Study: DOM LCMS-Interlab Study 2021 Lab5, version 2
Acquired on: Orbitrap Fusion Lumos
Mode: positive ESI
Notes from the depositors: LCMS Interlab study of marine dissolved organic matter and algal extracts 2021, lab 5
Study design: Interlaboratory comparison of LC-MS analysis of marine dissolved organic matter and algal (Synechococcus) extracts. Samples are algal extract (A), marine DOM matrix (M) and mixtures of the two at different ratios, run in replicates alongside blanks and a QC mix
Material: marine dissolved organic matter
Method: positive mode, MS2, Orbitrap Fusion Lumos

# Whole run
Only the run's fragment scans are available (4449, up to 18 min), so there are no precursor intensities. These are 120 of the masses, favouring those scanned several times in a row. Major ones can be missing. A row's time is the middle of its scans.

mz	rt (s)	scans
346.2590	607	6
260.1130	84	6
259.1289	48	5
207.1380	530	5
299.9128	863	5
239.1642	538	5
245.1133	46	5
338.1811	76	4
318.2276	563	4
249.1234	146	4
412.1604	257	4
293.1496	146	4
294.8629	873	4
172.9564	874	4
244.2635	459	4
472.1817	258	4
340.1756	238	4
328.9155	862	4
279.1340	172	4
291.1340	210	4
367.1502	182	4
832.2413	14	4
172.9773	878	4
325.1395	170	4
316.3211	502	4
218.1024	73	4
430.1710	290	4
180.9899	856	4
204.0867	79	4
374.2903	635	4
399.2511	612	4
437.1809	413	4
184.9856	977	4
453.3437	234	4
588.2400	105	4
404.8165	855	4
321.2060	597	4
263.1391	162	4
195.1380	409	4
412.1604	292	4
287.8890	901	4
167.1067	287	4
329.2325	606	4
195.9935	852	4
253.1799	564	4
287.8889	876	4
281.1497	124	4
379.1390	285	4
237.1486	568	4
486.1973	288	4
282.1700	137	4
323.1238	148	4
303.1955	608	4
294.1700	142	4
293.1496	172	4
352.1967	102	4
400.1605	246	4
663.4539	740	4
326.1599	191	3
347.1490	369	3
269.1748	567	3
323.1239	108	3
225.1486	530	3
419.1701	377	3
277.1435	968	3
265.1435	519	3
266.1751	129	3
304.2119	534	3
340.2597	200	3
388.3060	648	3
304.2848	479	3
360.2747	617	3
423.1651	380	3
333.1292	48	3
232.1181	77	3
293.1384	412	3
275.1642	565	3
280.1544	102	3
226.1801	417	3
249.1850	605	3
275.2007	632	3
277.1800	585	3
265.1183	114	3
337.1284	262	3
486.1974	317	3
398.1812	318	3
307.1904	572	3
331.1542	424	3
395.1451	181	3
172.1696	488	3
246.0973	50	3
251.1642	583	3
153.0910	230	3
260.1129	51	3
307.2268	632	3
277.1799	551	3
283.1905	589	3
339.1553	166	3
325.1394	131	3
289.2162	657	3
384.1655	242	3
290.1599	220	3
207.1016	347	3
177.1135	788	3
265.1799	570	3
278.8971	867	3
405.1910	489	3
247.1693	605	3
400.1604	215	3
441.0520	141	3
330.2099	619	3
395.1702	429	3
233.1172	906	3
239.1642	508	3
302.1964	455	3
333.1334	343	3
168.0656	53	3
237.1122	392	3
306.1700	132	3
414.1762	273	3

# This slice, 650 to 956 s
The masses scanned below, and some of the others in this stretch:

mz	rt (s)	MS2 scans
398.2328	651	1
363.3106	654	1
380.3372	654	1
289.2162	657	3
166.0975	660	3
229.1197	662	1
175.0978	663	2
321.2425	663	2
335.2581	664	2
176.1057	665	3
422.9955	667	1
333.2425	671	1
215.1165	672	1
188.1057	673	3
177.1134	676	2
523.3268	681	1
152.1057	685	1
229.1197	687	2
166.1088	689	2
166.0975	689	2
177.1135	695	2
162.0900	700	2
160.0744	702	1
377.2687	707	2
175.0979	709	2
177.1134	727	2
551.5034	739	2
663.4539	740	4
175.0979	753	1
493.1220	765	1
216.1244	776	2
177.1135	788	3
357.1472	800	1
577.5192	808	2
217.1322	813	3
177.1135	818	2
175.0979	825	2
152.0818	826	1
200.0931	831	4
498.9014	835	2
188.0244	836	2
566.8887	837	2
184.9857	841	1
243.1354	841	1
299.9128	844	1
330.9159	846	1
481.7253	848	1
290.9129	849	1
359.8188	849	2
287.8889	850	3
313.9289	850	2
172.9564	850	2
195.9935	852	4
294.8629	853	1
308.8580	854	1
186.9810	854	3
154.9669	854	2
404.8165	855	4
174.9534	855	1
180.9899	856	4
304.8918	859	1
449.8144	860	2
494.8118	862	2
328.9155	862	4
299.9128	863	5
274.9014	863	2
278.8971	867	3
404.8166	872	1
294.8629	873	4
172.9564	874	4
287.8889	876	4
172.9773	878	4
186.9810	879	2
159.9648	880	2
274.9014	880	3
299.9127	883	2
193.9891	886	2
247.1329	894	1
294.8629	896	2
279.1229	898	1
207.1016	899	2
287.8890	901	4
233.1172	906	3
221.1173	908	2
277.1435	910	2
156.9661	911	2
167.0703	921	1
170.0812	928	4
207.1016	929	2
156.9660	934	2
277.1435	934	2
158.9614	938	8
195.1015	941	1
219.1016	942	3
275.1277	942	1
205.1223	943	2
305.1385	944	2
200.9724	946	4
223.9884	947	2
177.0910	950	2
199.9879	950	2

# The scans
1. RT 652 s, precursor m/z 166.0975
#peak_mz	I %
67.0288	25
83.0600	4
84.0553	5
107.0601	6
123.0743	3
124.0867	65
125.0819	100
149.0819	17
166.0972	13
Tentative composition C8H12N3O+. This scan alone may not settle the call.

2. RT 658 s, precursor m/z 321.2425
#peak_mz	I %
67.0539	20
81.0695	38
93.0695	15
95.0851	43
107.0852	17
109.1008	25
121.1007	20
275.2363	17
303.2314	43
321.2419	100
Composition C20H33O3+; not identified further.
Peak assignments: 67.0539: C5H7+ | 81.0695: C6H9+ | 93.0695: C7H9+ | 95.0851: C7H11+ | 107.0852: C8H11+ | 109.1008: C8H13+ | 121.1007: C9H13+ | 275.2363: C19H31O+ | 303.2314: C20H31O2+ | 321.2419: precursor

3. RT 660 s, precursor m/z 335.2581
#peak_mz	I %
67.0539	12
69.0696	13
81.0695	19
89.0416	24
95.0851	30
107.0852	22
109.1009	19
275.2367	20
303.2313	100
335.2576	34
Ion C21H35O3+, likely [M+H]+ of C21H34O3; structure open.
Peak assignments: 67.0539: C5H7+ | 69.0696: C5H9+ | 81.0695: C6H9+ | 95.0851: C7H11+ | 107.0852: C8H11+ | 109.1009: C8H13+ | 275.2367: C19H31O+ | 303.2313: C20H31O2+ | 335.2576: precursor

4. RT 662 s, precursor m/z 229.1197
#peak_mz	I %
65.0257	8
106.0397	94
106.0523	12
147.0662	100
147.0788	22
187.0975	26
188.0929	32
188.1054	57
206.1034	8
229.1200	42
Tentative composition C11H13N6+.
Peak assignments: 106.0397: C5H4N3+ | 106.0523: C6H6N2+• | 147.0662: C7H7N4+ | 147.0788: C8H9N3+• | 187.0975: C10H11N4+ | 188.0929: C9H10N5+ | 188.1054: C10H12N4+• | 229.1200: precursor

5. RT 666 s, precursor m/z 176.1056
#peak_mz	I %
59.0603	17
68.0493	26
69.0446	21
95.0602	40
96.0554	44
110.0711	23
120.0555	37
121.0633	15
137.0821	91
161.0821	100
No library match. No confident formula. Small ions: 161.0821 C8H9N4+, 137.0821 C6H9N4+, 120.0555 C6H6N3+, 110.0711 C5H8N3+, 68.0493 C4H6N+.

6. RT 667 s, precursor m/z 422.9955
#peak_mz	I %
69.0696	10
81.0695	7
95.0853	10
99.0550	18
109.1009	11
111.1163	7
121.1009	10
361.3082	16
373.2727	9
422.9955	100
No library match. No confident formula. Small ions: 121.1009 C9H13+, 111.1163 C8H15+, 109.1009 C8H13+, 99.0550 C4H7N2O+, 95.0853 C7H11+, 81.0695 C6H9+, 69.0696 C5H9+.

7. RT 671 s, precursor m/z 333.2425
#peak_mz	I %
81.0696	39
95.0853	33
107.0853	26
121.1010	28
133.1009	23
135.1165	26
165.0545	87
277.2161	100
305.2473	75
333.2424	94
Tentative composition C21H33O3+. The call may need more than this one scan.
Peak assignments: 81.0696: C6H9+ | 95.0853: C7H11+ | 107.0853: C8H11+ | 121.1010: C9H13+ | 133.1009: C10H13+ | 135.1165: C10H15+ | 165.0545: C9H9O3+ | 277.2161: C18H29O2+ | 305.2473: C20H33O2+ | 333.2424: precursor

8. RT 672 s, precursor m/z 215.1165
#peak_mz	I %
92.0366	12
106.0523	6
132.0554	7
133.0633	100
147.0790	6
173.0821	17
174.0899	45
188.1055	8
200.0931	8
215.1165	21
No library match. No confident formula. Small ions: 173.0821 C9H9N4+.

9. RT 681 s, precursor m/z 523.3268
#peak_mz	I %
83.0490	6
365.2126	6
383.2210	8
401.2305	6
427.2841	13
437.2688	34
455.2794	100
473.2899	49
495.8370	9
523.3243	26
Tentative composition C29H47O8+.
Peak assignments: 83.0490: C5H7O+ | 427.2841: C27H39O4+ | 437.2688: C28H37O4+ | 455.2794: C28H39O5+ | 473.2899: C28H41O6+ | 523.3243: precursor

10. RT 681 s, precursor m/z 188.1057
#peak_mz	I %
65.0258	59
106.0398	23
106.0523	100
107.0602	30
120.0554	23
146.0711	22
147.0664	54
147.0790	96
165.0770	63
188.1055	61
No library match. No confident formula. Small ions: 147.0664 C7H7N4+, 146.0711 C8H8N3+, 120.0554 C6H6N3+.

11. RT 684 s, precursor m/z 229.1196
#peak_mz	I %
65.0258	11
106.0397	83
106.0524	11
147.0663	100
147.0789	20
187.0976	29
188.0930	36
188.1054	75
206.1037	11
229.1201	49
Tentative composition C11H13N6+.
Peak assignments: 65.0258: C4H3N+• | 106.0397: C5H4N3+ | 106.0524: C6H6N2+• | 147.0663: C7H7N4+ | 147.0789: C8H9N3+• | 187.0976: C10H11N4+ | 188.0930: C9H10N5+ | 188.1054: C10H12N4+• | 229.1201: precursor

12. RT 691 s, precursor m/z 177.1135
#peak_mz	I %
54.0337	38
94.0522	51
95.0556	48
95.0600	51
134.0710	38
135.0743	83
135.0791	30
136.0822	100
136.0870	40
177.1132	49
Tentative composition C9H13N4+.
Peak assignments: 54.0337: C3H4N+ | 94.0522: C5H6N2+• | 95.0600: C5H7N2+ | 134.0710: C7H8N3+ | 135.0791: C7H9N3+• | 136.0870: C7H10N3+ | 177.1132: precursor

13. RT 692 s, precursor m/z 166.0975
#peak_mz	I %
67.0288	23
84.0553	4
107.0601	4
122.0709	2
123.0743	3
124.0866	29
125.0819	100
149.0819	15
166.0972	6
Tentative composition C8H12N3O+. The call may need more than this one scan. Much of the strong signal is not assigned to this ion.

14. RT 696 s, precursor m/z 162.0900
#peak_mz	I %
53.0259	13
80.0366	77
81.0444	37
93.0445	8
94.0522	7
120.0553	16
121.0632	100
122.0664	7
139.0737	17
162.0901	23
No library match. No confident formula. Small ions: 120.0553 C6H6N3+, 93.0445 C5H5N2+.

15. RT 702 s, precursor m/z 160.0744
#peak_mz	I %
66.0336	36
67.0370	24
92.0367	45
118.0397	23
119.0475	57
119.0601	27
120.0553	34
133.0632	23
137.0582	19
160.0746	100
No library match. No confident formula. Precursor loses HCN to 133.0632. Small ions: 120.0553 C6H6N3+, 119.0601 C7H7N2+, 118.0397 C6H4N3+, 66.0336 C4H4N+.

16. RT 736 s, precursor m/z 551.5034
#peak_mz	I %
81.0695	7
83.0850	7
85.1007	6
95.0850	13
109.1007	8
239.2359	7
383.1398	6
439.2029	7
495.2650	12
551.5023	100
Composition C35H67O4+; not identified further.
Peak assignments: 81.0695: C6H9+ | 83.0850: C6H11+ | 85.1007: C6H13+ | 95.0850: C7H11+ | 109.1007: C8H13+ | 239.2359: C16H31O+ | 551.5023: precursor

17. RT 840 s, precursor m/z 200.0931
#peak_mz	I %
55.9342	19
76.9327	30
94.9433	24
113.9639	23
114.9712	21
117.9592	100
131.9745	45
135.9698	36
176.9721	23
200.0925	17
Composition C10H10N5+; not identified further. This scan alone may not settle the call. Much of the strong signal is not assigned to this ion.

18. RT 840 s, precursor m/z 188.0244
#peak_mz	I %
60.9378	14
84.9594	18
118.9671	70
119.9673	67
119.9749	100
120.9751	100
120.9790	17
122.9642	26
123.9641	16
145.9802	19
Reads as inorganic or metal-containing ion.

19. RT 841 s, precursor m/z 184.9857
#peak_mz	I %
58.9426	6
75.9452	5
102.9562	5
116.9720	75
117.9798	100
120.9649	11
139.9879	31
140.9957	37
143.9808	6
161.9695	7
Reads as inorganic or metal-containing ion.

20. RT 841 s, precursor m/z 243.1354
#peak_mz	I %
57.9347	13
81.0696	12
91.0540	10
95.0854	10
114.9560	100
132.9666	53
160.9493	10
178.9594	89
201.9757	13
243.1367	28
Tentative composition C12H15N6+. Another ion of the same compound would help confirm this. Much of the strong signal is not assigned to this ion.

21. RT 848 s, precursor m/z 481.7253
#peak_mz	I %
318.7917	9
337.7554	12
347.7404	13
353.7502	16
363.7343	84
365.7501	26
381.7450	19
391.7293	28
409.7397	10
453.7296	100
Reads as inorganic or metal-containing ion.

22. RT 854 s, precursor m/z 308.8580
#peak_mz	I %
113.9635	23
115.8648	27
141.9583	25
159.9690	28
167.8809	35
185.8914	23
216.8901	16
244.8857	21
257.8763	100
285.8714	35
Reads as inorganic or metal-containing ion.

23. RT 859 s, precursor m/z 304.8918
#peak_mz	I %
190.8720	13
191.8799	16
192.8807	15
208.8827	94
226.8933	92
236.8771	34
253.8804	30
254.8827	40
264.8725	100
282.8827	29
Reads as inorganic or metal-containing ion.

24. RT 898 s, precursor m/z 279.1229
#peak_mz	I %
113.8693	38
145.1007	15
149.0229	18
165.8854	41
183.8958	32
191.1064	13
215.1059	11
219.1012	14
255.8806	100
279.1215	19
Ion C15H19O5+, likely [M+H]+ of C15H18O5; structure open.

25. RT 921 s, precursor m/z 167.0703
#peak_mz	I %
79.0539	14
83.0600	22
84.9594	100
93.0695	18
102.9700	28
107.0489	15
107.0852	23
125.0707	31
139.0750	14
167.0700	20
Tentative composition C9H11O3+. Much of the strong signal is not assigned to this ion.

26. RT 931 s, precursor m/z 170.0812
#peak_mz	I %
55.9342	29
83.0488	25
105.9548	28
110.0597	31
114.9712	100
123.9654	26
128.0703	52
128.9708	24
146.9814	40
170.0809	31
Tentative composition C8H12NO3+.

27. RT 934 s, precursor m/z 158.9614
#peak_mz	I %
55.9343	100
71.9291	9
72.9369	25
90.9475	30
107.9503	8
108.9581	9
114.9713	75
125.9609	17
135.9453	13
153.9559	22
Reads as salt cluster ion.

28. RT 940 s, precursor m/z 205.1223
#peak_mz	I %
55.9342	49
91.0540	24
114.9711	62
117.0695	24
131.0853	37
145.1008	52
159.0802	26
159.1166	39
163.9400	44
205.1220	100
Composition C13H17O2+; not identified further.
Peak assignments: 91.0540: C7H7+ | 117.0695: C9H9+ | 131.0853: C10H11+ | 145.1008: C11H13+ | 159.0802: C11H11O+ | 159.1166: C12H15+ | 205.1220: precursor

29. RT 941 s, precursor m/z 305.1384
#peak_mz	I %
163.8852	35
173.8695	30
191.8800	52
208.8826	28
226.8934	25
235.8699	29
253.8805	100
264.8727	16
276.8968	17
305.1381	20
Tentative composition C17H21O5+. The call may need more than this one scan. Much of the strong signal is not assigned to this ion.

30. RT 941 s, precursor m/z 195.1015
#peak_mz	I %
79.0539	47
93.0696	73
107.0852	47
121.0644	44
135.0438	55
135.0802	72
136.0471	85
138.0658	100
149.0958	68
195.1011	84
Ion C11H15O3+, likely [M+H]+ of C11H14O3; structure open.
Peak assignments: 79.0539: C6H7+ | 93.0696: C7H9+ | 107.0852: C8H11+ | 121.0644: C8H9O+ | 135.0438: C8H7O2+ | 135.0802: C9H11O+ | 149.0958: C10H13O+ | 195.1011: precursor

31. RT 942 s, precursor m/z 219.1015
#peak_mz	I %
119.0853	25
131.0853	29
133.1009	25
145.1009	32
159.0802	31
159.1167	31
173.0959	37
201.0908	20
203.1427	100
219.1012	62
Composition C13H15O3+; not identified further.
Peak assignments: 119.0853: C9H11+ | 131.0853: C10H11+ | 133.1009: C10H13+ | 145.1009: C11H13+ | 159.0802: C11H11O+ | 173.0959: C12H13O+ | 201.0908: C13H13O2+ | 219.1012: precursor

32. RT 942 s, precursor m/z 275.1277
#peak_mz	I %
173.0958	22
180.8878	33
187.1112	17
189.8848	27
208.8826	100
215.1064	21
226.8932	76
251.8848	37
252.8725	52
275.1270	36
Tentative composition C16H19O4+. The call may need more than this one scan. Much of the strong signal is not assigned to this ion.

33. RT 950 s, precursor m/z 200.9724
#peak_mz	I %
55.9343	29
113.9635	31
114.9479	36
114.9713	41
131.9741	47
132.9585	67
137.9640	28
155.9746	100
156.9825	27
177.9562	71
Reads as inorganic or metal-containing ion.

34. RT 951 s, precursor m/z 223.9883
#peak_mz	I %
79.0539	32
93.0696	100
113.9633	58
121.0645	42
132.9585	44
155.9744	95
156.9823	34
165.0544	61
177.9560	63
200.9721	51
Reads as inorganic or metal-containing ion.

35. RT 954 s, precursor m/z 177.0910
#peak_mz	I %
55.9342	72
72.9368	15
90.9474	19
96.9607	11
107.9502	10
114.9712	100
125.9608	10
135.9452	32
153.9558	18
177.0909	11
Composition C11H13O2+; not identified further. Another ion of the same compound would help confirm this. Much of the strong signal is not assigned to this ion.

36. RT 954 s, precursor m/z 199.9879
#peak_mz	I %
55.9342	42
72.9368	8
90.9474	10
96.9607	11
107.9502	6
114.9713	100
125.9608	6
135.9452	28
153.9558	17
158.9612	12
Reads as inorganic or metal-containing ion.

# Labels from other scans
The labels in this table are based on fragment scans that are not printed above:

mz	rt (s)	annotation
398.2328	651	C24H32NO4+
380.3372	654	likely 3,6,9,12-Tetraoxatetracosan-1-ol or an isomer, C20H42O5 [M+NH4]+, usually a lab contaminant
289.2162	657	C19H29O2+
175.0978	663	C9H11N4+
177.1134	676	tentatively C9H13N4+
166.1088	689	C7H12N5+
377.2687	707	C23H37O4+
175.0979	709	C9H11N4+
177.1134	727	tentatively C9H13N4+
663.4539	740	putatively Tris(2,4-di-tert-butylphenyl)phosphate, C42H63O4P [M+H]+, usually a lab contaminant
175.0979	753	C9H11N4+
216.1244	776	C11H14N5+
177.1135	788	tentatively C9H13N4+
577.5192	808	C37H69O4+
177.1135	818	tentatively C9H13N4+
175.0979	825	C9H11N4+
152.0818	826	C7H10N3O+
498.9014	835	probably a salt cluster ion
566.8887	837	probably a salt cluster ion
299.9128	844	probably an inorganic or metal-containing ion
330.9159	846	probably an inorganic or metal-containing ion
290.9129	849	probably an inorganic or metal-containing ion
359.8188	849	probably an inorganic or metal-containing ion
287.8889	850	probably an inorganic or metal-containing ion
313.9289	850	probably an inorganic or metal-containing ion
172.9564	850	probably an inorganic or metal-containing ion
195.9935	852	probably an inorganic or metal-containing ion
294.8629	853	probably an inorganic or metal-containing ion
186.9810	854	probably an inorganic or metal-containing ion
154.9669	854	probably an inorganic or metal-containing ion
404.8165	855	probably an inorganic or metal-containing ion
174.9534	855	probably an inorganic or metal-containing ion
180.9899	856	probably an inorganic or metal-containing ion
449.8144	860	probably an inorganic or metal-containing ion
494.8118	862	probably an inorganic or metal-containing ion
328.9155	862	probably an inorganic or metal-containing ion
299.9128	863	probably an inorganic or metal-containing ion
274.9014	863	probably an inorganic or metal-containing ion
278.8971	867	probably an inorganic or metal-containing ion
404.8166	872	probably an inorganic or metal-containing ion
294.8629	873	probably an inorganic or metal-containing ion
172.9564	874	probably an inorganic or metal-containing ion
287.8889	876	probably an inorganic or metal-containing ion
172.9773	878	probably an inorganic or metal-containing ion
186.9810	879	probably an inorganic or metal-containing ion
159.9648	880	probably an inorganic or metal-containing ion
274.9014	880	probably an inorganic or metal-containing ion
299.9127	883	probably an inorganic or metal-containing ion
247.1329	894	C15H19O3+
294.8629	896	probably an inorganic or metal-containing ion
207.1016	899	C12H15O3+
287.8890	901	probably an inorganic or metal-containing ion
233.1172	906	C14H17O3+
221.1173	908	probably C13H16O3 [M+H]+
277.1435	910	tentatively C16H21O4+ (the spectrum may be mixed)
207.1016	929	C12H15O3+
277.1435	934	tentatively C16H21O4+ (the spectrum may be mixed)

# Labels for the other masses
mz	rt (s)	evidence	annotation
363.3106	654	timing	probably [M+H]+ of the molecule that gives 380.3372 (likely 3,6,9,12-Tetraoxatetracosan-1-ol or an isomer), usually a lab contaminant
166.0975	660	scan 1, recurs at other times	tentatively C8H12N3O+ (perhaps background, or a peak's tail)
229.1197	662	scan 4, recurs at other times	tentatively C11H13N6+ (perhaps background, or a peak's tail)
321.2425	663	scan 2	C20H33O3+
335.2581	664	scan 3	probably C21H34O3 [M+H]+
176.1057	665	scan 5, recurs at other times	not assigned (perhaps background, or a peak's tail)
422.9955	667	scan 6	not assigned
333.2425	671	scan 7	tentatively C21H33O3+
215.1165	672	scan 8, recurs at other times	not assigned (perhaps background, or a peak's tail)
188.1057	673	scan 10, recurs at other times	not assigned (perhaps background, or a peak's tail)
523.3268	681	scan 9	tentatively C29H47O8+
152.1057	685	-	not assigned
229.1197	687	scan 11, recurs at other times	tentatively C11H13N6+ (perhaps background, or a peak's tail)
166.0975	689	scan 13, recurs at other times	tentatively C8H12N3O+ (the spectrum may be mixed) (perhaps background, or a peak's tail)
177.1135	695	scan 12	tentatively C9H13N4+
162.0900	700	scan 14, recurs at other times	not assigned (perhaps background, or a peak's tail)
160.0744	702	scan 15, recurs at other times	not assigned (perhaps background, or a peak's tail)
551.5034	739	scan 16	C35H67O4+
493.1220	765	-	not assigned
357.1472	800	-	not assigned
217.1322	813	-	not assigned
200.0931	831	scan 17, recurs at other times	probably C10H10N5+ (the spectrum may be mixed) (perhaps background, or a peak's tail)
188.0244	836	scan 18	probably an inorganic or metal-containing ion
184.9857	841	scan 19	probably an inorganic or metal-containing ion
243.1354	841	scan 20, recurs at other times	tentatively C12H15N6+ (the spectrum may be mixed) (perhaps background, or a peak's tail)
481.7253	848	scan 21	probably an inorganic or metal-containing ion
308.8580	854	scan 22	probably an inorganic or metal-containing ion
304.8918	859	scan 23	probably an inorganic or metal-containing ion
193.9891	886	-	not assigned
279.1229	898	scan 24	probably C15H18O5 [M+H]+
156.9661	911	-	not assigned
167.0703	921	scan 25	tentatively C9H11O3+ (the spectrum may be mixed)
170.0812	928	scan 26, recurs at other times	tentatively C8H12NO3+ (perhaps background, or a peak's tail)
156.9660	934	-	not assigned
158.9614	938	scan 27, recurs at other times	probably a salt cluster ion (perhaps background, or a peak's tail)
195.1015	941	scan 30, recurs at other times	probably C11H14O3 [M+H]+ (perhaps background, or a peak's tail)
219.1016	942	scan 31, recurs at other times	C13H15O3+ (perhaps background, or a peak's tail)
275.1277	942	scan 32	tentatively C16H19O4+ (the spectrum may be mixed)
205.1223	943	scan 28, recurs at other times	C13H17O2+ (perhaps background, or a peak's tail)
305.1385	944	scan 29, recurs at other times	tentatively C17H21O5+ (the spectrum may be mixed) (perhaps background, or a peak's tail)
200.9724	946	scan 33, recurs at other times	probably an inorganic or metal-containing ion (perhaps background, or a peak's tail)
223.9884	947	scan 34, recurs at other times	probably an inorganic or metal-containing ion (perhaps background, or a peak's tail)
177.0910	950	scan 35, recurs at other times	probably C11H13O2+ (the spectrum may be mixed) (perhaps background, or a peak's tail)
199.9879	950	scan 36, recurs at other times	probably an inorganic or metal-containing ion (perhaps background, or a peak's tail)

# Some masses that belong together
- At 654 s, 2 masses probably come from one molecule, likely 3,6,9,12-Tetraoxatetracosan-1-ol or an isomer (C20H42O5), usually a lab contaminant: 380.3372 [M+NH4]+ and 363.3106 [M+H]+.